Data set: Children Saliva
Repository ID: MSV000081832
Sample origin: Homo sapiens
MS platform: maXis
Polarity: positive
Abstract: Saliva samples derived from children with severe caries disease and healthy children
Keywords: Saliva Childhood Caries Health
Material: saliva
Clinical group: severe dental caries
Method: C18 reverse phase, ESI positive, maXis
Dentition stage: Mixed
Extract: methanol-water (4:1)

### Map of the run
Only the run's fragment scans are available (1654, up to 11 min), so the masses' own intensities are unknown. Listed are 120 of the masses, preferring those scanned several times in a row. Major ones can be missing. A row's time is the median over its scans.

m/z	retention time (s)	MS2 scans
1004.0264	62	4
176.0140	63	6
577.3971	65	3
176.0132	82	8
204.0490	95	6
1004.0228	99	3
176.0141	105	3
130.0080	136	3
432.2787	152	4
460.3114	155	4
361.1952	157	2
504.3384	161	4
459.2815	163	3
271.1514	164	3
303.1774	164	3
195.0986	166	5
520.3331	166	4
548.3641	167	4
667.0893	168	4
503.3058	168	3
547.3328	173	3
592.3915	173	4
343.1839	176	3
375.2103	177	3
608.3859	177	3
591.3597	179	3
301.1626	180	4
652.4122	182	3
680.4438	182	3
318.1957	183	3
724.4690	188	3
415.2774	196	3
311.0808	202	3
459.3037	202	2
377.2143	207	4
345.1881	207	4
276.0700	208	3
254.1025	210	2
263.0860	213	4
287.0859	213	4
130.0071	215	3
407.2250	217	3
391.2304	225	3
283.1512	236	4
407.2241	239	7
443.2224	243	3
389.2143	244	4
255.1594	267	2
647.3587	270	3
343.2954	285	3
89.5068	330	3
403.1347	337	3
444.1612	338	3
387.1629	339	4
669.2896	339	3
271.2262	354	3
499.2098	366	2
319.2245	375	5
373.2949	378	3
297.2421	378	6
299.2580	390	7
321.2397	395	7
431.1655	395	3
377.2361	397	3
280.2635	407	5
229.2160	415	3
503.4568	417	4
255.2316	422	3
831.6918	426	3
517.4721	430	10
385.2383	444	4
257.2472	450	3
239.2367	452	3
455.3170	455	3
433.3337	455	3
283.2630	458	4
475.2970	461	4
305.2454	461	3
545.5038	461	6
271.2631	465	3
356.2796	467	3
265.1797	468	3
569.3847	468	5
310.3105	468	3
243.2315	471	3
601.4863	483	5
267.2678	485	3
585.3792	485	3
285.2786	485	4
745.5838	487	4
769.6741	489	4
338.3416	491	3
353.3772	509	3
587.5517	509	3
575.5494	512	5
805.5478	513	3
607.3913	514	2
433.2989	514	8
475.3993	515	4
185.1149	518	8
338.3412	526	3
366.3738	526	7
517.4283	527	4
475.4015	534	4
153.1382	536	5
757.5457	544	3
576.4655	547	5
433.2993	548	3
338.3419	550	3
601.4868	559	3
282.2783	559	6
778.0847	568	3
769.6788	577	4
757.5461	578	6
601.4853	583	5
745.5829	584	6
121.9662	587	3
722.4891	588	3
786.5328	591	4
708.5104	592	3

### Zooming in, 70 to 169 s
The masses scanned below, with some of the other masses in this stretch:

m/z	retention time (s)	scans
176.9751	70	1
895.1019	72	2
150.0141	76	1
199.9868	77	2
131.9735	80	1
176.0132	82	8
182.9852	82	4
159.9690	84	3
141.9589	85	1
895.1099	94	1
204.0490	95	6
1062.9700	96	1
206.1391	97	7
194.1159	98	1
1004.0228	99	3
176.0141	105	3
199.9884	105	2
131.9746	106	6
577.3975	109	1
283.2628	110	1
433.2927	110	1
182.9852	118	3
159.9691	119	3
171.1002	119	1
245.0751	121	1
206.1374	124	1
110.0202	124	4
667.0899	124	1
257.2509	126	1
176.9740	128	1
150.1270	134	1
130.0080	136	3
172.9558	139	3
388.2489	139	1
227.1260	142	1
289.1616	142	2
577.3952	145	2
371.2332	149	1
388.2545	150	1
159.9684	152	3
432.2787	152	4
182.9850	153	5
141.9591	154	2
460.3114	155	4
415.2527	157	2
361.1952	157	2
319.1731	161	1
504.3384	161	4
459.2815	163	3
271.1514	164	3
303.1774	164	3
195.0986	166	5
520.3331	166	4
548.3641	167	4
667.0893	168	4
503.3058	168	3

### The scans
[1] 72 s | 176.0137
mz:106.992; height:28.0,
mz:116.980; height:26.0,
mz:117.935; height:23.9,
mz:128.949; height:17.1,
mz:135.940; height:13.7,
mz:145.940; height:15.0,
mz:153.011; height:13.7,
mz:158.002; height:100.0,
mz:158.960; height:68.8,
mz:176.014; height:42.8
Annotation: Likely iron adduct ion: FeC5H12O3+. A better scan would help confirm this. (p = 0.73)

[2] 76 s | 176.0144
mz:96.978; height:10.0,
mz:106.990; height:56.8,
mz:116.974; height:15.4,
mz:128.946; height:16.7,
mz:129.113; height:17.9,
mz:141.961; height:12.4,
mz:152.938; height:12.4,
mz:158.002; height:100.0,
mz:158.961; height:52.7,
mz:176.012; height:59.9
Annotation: Likely iron adduct ion: FeC5H12O3+. A better scan would help confirm this. (p = 0.71)

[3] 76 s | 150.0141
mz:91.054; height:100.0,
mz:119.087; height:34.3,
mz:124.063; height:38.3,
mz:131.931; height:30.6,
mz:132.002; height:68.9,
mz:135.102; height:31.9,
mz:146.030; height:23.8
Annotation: No formula scored well. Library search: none.

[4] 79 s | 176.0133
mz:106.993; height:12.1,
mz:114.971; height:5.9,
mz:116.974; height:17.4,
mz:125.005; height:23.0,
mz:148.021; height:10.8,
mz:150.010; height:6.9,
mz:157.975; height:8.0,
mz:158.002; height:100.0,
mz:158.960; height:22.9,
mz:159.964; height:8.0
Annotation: Likely iron adduct ion: FeC5H12O3+. A better scan would help confirm this. (p = 0.75)

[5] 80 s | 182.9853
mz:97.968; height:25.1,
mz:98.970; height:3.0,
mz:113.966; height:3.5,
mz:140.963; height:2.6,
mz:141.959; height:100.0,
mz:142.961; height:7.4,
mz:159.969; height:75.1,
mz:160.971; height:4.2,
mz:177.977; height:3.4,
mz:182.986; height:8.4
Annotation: Reads as inorganic or metal-containing ion. (p = 0.80)

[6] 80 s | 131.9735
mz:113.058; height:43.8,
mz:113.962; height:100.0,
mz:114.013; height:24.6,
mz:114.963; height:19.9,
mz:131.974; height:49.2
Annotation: Reads as inorganic or metal-containing ion. A better scan would help confirm this. (p = 0.59)

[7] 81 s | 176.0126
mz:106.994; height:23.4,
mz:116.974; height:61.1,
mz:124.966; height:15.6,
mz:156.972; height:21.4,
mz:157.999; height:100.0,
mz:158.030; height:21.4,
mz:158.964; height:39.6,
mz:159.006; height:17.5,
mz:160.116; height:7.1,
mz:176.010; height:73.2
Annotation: Likely iron adduct ion: FeC5H12O3+. (p = 0.76)

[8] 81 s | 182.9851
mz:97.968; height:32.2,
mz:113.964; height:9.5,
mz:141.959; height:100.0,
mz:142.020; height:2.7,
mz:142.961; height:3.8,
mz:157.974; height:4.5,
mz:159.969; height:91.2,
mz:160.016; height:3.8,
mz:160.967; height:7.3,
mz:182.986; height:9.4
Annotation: Reads as inorganic or metal-containing ion. (p = 0.80)

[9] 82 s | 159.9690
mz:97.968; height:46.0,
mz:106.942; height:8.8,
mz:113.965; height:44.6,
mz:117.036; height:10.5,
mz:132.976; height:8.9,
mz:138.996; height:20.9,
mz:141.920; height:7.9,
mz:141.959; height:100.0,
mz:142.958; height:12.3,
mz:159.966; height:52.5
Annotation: Reads as inorganic or metal-containing ion. (p = 0.80)

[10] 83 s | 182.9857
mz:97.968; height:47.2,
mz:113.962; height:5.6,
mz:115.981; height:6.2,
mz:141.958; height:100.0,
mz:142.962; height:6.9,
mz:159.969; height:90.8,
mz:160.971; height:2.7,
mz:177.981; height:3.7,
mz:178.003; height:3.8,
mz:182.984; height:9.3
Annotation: Reads as inorganic or metal-containing ion. (p = 0.80)

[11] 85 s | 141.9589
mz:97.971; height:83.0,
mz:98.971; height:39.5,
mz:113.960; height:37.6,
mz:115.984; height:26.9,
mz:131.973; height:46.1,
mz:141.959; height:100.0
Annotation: Reads as inorganic or metal-containing ion. (p = 0.80)

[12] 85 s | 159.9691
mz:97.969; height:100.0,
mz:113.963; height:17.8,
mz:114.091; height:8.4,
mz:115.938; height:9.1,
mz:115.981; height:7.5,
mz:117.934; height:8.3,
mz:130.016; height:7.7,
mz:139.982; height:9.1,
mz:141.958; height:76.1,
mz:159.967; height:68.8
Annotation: Reads as inorganic or metal-containing ion. (p = 0.80)

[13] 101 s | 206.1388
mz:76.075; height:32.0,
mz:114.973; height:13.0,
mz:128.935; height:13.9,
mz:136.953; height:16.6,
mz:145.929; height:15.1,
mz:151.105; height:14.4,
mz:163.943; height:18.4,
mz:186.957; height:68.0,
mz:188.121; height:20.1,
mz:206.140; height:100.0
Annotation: Best ion formula, uncertain: C9H20NO4+. A better scan would help confirm this. Much of the strong signal is not assigned to this ion.

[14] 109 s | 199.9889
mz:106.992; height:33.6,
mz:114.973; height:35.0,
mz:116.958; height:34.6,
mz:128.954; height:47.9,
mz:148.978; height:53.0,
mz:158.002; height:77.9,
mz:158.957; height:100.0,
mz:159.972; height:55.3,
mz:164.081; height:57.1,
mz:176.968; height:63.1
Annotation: Reads as inorganic or metal-containing ion. A better scan would help confirm this. (p = 0.74)

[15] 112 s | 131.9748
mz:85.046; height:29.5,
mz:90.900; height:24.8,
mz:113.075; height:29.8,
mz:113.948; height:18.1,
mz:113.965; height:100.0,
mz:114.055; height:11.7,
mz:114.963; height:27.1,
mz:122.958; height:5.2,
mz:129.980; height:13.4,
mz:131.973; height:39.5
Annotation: Precursor loses H2O to 113.965. No formula scored well. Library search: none.

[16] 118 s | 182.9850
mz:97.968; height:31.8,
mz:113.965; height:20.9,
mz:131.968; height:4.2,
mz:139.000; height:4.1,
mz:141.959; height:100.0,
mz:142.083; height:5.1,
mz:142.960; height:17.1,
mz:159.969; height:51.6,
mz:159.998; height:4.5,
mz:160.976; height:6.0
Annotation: Reads as inorganic or metal-containing ion. (p = 0.80)

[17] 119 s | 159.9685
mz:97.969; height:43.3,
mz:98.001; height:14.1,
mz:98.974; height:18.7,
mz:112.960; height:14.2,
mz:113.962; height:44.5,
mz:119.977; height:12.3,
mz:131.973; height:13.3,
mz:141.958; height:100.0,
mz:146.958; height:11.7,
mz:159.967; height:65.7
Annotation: Reads as inorganic or metal-containing ion. A better scan would help confirm this. (p = 0.77)

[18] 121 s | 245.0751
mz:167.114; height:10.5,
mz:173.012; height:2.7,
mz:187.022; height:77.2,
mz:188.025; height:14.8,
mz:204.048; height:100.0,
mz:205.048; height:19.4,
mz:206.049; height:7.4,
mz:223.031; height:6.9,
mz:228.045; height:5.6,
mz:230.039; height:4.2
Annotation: Best ion formula, uncertain: C10H14FN2O2S+. This ion alone may not settle the call. (p = 0.84).
Peak formulas, by exact mass:
187.022 C8H8FO2S+ (C2H6N2 lost)
204.048 C8H11FNO2S+ (C2H3N lost)

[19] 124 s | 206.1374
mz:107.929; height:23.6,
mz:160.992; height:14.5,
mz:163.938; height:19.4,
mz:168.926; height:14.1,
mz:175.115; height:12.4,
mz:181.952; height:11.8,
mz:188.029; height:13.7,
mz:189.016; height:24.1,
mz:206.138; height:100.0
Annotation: Best ion formula, uncertain: C9H20NO4+. A better scan would help confirm this. Much of the strong signal is not assigned to this ion.

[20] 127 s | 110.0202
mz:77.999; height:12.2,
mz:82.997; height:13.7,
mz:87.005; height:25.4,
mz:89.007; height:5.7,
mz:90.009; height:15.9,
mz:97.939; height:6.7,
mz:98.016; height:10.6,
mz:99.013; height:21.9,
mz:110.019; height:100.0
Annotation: Reads as inorganic or metal-containing ion. A better scan would help confirm this. (p = 0.80)

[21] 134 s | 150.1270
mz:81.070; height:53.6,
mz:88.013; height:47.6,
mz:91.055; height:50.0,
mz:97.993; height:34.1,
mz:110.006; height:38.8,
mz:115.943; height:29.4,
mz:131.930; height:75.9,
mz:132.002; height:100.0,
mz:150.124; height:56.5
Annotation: Best ion formula, uncertain: C10H16N+. A better scan would help confirm this.

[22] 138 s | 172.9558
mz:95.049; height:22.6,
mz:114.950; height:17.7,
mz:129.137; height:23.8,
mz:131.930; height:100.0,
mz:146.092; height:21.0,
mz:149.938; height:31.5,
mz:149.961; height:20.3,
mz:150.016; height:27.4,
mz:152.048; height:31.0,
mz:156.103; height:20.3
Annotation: Reads as inorganic or metal-containing ion. A better scan would help confirm this. (p = 0.74)

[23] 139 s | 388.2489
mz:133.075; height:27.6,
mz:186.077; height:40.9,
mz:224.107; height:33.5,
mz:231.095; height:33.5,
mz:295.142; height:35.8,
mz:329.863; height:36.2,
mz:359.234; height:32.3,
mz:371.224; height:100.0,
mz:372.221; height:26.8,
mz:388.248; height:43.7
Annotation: No formula scored well. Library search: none.

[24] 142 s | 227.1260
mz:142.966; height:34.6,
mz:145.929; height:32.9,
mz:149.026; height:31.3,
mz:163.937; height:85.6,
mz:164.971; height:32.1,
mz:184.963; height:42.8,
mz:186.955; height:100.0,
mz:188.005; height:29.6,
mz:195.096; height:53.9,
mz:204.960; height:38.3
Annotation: Best ion formula, uncertain: C8H15N6O2+. May be an in-source fragment. Much of the strong signal is not assigned to this ion.

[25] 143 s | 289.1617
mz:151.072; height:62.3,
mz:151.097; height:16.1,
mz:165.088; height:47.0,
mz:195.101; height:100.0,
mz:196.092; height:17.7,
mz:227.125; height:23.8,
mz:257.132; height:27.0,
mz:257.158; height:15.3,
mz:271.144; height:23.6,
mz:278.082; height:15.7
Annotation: [M+H]+ of C10H20N6O4, probably COCN(CO)c1nc(N)nc(N(COC)COC)n1. (p = 0.70).
Peak formulas, by exact mass:
195.101 C9H13N3O2+•
227.125 C8H15N6O2+ (C2H6O2 lost)
Ranked candidates for C10H20N6O4 [M+H]+:
COCN(CO)c1nc(N)nc(N(COC)COC)n1: 70%
COCNc1nc(NCOC)nc(N(CO)COC)n1: 3%
something else: 27%

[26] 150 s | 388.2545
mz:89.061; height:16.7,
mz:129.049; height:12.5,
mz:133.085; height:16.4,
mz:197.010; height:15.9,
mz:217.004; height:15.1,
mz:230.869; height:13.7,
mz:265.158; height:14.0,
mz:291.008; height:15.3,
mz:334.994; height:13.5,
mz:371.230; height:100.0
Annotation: Ion formula C16H38NO9+; adduct and structure open. A better scan would help confirm this.

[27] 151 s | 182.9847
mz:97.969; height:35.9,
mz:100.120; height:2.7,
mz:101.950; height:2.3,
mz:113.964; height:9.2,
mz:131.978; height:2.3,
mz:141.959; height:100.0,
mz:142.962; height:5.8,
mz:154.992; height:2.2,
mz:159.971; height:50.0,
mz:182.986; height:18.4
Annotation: Reads as inorganic or metal-containing ion. (p = 0.80)

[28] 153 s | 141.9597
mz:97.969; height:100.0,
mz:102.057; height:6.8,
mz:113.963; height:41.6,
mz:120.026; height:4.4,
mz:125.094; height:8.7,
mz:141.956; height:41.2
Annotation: Reads as inorganic or metal-containing ion. (p = 0.80)

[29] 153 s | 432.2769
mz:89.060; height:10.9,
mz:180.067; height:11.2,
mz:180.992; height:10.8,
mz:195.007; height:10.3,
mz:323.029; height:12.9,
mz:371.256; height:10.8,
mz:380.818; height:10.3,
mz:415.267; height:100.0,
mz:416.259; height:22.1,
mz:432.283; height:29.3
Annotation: By mass alone: 89.060 C4H9O2+. No formula scored well. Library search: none.

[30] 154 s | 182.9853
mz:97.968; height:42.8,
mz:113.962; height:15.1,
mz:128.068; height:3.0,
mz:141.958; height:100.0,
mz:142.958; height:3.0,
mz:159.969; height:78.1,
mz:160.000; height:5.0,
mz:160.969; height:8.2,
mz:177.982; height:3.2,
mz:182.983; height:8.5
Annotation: Reads as inorganic or metal-containing ion. (p = 0.80)

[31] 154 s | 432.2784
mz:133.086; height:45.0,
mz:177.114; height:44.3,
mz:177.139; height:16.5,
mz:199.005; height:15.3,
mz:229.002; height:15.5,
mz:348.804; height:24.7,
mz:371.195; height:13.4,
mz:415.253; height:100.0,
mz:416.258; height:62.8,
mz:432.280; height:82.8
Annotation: Best ion formula, uncertain: C18H42NO10+. This spectrum alone may not be enough to confirm it.

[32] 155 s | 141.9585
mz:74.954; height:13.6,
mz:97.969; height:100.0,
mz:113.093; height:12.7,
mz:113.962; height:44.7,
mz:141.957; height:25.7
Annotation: Best ion formula, uncertain: C4NO3S+. This ion alone may not settle the call. (p = 0.70).
Peak formulas, by exact mass:
97.969 C3NOS+ (CO2 lost)

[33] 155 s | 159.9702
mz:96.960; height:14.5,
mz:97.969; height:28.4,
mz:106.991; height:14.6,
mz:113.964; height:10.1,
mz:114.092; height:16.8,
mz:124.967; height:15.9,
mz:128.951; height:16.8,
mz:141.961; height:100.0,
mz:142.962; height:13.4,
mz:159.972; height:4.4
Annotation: Best ion formula, uncertain: C4H2NO4S+. A better scan would help confirm this.

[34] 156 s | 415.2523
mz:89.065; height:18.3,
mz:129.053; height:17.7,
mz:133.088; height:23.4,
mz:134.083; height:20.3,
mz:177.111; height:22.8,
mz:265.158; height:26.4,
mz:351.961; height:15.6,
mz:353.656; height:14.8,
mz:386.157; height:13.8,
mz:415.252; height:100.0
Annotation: Best ion formula, uncertain: C18H39O10+. A better scan would help confirm this. Much of the strong signal is not assigned to this ion.

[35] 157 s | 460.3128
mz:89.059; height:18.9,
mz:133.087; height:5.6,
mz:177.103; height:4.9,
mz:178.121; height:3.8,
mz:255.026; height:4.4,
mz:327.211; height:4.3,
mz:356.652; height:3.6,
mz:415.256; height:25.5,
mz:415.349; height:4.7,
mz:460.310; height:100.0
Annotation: Precursor loses C2H7N to 415.256. By mass alone: 89.059 C4H9O2+. Possible markers: 89.059 (polyethylene glycol unit). No formula scored well. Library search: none.

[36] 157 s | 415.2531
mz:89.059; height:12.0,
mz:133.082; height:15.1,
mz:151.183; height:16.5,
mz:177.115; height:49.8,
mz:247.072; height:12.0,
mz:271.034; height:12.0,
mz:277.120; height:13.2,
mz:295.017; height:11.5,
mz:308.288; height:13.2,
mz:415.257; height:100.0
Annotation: Best ion formula, uncertain: C18H39O10+. Much of the strong signal is not assigned to this ion.

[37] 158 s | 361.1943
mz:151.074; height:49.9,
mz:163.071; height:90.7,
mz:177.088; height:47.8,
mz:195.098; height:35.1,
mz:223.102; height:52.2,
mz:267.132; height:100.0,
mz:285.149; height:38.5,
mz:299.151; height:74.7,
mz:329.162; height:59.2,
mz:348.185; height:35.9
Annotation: No formula scored well. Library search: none.

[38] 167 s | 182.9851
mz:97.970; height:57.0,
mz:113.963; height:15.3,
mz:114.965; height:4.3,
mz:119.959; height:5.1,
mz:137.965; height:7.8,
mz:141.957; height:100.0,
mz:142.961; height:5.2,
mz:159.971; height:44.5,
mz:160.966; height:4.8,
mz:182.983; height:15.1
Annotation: Reads as inorganic or metal-containing ion. (p = 0.80)

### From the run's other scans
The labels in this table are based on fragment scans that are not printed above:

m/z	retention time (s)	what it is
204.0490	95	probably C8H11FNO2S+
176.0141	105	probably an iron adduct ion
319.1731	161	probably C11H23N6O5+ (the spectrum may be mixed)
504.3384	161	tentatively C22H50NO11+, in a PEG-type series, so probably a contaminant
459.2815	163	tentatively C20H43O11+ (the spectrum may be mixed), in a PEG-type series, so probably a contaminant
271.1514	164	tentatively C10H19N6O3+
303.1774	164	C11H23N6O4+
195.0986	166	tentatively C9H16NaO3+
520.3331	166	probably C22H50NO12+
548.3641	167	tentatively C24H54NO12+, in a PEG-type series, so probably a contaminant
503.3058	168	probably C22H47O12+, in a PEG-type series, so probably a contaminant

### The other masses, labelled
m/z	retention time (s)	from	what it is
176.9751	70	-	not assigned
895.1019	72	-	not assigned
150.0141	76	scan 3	not assigned
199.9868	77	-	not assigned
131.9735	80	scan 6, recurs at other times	probably an inorganic or metal-containing ion (perhaps background, or a peak's tail)
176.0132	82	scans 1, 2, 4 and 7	probably an iron adduct ion
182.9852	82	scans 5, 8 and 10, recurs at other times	probably an inorganic or metal-containing ion (perhaps background, or a peak's tail)
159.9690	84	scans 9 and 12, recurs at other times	probably an inorganic or metal-containing ion (perhaps background, or a peak's tail)
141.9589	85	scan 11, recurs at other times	probably an inorganic or metal-containing ion (perhaps background, or a peak's tail)
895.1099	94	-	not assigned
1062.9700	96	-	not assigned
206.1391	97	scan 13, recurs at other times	tentatively C9H20NO4+ (the spectrum may be mixed) (perhaps background, or a peak's tail)
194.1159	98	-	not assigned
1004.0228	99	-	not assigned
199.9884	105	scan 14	probably an inorganic or metal-containing ion
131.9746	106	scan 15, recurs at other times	not assigned (perhaps background, or a peak's tail)
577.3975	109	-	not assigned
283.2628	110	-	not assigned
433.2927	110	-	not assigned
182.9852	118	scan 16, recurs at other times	probably an inorganic or metal-containing ion (perhaps background, or a peak's tail)
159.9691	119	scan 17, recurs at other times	probably an inorganic or metal-containing ion (perhaps background, or a peak's tail)
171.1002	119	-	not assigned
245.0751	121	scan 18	tentatively C10H14FN2O2S+
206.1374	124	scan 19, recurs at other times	tentatively C9H20NO4+ (the spectrum may be mixed) (perhaps background, or a peak's tail)
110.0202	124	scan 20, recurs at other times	probably an inorganic or metal-containing ion (perhaps background, or a peak's tail)
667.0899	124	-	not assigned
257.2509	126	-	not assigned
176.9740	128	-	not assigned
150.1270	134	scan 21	tentatively C10H16N+
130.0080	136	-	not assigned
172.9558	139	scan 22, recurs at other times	probably an inorganic or metal-containing ion (perhaps background, or a peak's tail)
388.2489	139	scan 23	not assigned
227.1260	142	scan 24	tentatively C8H15N6O2+ (the spectrum may be mixed)
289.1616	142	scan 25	likely COCN(CO)c1nc(N)nc(N(COC)COC)n1, C10H20N6O4 [M+H]+, usually a lab contaminant
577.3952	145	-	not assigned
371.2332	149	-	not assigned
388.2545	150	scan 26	probably C16H38NO9+
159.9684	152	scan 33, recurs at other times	tentatively C4H2NO4S+ (perhaps background, or a peak's tail)
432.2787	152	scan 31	tentatively C18H42NO10+
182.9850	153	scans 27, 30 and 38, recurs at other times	probably an inorganic or metal-containing ion (perhaps background, or a peak's tail)
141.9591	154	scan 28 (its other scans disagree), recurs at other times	probably an inorganic or metal-containing ion (perhaps background, or a peak's tail)
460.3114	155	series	likely a PEG-type polymer or detergent, in a series with steps of C2H4O
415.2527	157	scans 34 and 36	tentatively C18H39O10+ (the spectrum may be mixed), in a PEG-type series, so probably a contaminant
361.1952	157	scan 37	not assigned
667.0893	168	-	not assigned